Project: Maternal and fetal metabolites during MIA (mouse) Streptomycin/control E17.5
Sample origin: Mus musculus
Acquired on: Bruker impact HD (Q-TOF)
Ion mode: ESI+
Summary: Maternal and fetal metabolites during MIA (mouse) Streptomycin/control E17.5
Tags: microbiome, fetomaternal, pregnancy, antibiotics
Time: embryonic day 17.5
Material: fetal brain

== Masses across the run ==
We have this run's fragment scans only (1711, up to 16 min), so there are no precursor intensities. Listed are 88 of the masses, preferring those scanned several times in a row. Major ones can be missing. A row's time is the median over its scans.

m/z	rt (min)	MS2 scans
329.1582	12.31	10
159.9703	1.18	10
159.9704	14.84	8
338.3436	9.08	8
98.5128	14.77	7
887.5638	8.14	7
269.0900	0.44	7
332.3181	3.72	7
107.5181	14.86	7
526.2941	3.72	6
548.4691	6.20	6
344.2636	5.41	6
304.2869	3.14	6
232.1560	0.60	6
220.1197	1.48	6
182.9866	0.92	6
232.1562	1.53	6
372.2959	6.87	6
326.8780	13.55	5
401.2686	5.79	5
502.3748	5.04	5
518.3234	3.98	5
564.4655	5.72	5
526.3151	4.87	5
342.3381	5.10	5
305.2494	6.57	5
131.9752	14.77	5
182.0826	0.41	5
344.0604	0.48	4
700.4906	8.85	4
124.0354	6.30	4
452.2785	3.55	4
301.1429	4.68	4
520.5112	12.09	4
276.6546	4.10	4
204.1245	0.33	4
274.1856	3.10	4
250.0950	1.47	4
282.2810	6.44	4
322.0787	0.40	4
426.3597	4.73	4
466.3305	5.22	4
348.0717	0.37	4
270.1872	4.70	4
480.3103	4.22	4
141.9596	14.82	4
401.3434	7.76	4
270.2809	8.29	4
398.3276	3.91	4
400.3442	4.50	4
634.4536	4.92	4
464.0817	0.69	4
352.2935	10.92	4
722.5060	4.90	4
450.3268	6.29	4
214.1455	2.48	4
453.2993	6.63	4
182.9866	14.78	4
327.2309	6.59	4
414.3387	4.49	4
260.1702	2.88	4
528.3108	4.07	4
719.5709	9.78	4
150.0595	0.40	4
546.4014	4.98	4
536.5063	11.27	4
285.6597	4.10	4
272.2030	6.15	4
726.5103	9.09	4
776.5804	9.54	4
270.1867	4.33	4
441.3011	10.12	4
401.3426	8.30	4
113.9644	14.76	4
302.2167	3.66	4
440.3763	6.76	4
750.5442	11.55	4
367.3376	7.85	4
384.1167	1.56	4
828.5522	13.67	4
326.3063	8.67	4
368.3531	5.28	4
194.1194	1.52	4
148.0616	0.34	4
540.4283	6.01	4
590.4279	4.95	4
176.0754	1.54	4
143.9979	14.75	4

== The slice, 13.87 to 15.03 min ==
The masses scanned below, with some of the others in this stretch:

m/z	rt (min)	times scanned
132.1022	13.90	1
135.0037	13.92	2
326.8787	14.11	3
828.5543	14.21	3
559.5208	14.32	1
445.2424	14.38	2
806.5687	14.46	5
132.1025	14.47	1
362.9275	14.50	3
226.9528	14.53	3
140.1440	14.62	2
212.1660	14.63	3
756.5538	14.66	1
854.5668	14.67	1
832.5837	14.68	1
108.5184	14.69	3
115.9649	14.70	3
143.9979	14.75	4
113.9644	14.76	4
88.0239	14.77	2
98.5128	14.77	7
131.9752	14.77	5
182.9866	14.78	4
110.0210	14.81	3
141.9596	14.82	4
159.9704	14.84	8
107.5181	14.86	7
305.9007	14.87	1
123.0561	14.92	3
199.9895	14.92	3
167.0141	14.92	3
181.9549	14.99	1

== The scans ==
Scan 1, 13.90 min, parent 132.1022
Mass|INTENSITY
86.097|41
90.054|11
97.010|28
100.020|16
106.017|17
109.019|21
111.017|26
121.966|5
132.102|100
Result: [M+H]+ of C6H13NO2; a weak lead is Leucine, CC(C)CC(N)C(=O)O or something close to it.

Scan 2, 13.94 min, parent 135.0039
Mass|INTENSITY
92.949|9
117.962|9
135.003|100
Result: Reads as inorganic or metal-containing ion. A better scan would help confirm this. (p = 0.73)

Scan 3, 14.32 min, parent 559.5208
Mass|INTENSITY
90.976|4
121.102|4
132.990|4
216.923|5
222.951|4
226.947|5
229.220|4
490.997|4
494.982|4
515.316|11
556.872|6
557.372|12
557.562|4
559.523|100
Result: Tentative composition C34H68N2NaO2+. This ion alone may not settle the call.

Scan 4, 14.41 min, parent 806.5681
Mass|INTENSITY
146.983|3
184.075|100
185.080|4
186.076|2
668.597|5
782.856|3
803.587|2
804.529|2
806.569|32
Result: C46H81NO8P+; most likely C46H80NO8P as [M+H]+. No structure assigned. (p = 0.88). Likely class: Glycerophospholipids. A better scan would help confirm this.
Peak formulas, by exact mass: 184.075 = C5H15NO4P+; 806.569 = C46H81NO8P+ (precursor)

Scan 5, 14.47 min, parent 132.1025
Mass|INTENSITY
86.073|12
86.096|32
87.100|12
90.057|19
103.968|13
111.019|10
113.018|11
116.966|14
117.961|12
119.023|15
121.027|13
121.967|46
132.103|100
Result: C6H14NO2+; most likely C6H13NO2 as [M+H]+. No structure assigned. Much of the strong signal is not assigned to this ion.

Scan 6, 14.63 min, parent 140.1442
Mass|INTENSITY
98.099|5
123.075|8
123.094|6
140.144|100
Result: Tentative composition C9H18N+. A better scan would help confirm this.

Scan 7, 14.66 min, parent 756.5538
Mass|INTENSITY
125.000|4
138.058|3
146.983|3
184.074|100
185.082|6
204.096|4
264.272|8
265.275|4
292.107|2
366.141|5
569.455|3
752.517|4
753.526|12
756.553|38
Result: C42H79NO8P+; most likely C42H78NO8P as [M+H]+. No structure assigned. (p = 0.91).
Peak formulas, by exact mass: 184.074 = C5H15NO4P+; 185.082 = C9H13O4+; 756.553 = C42H79NO8P+ (precursor)

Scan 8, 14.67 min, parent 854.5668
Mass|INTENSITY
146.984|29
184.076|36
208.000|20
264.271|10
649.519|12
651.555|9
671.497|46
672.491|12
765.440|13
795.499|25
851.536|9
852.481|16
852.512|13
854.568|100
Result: Lipid PC 40:7 (C48H82NO8P, [M+Na]+); chains and positions are not fixed. This ion alone may not settle the call. (p = 0.92).
Peak formulas, by exact mass: 184.076 = C12H10NO+; 208.000 = C3H8NNaO6P+; 264.271 = C18H34N+; 795.499 = C45H73NaO8P+ loss of C3H9N; 854.568 = C48H82NNaO8P+ (precursor)

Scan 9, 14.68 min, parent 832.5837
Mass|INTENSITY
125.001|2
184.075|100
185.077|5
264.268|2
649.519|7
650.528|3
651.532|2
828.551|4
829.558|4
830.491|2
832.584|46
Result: Elutes with scan 8, and the two masses fit one molecule, C48H82NO8P, as [M+Na]+ there and [M+H]+ here. PC 40:7, C48H82NO8P, [M+H]+; phosphatidylcholine by its class-specific fragments. Sum composition; the individual chains are not resolved.
Peak formulas, by exact mass: 184.075 = C5H15NO4P+; 832.584 = C48H83NO8P+ (precursor)

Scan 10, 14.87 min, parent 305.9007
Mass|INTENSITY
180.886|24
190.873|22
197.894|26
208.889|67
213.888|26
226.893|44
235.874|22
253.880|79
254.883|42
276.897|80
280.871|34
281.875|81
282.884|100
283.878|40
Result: Reads as inorganic or metal-containing ion. A better scan would help confirm this. (p = 0.69)

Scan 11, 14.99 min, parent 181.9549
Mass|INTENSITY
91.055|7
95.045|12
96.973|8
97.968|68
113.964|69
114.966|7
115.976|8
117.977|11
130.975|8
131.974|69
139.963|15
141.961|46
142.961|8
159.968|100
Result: Reads as inorganic or metal-containing ion. (p = 0.80)

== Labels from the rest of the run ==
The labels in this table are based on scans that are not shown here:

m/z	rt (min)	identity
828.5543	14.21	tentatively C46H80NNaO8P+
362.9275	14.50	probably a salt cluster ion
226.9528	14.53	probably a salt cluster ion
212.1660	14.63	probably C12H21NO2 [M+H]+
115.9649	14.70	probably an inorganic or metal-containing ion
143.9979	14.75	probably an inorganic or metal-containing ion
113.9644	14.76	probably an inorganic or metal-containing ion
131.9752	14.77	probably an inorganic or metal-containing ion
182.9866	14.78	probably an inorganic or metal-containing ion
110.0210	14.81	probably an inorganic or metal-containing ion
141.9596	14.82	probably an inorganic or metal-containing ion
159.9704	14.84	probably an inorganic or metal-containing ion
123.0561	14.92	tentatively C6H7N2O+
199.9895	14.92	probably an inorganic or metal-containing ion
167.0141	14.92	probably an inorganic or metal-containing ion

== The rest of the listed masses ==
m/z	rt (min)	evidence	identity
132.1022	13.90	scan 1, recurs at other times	tentatively Leucine or an isomer, C6H13NO2 [M+H]+ (perhaps background, or a peak's tail)
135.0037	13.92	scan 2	probably an inorganic or metal-containing ion
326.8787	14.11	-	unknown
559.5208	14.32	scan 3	tentatively C34H68N2NaO2+
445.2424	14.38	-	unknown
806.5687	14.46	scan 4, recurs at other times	probably C46H80NO8P [M+H]+ (perhaps background, or a peak's tail)
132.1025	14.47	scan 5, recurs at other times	probably C6H13NO2 [M+H]+ (the spectrum may be mixed) (perhaps background, or a peak's tail)
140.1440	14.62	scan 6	tentatively C9H18N+
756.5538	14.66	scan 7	probably C42H78NO8P [M+H]+
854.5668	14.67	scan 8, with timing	probably [M+Na]+ of the molecule that gives 832.5837 (PC 40:7)
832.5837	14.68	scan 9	PC 40:7, C48H82NO8P [M+H]+
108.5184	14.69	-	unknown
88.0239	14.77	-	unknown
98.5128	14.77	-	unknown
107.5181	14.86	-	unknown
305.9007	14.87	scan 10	probably an inorganic or metal-containing ion
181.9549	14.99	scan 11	probably an inorganic or metal-containing ion

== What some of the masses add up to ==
- At 14.68 min, 2 masses probably come from one molecule, PC 40:7 (C48H82NO8P): 832.5837 [M+H]+ and 854.5668 [M+Na]+.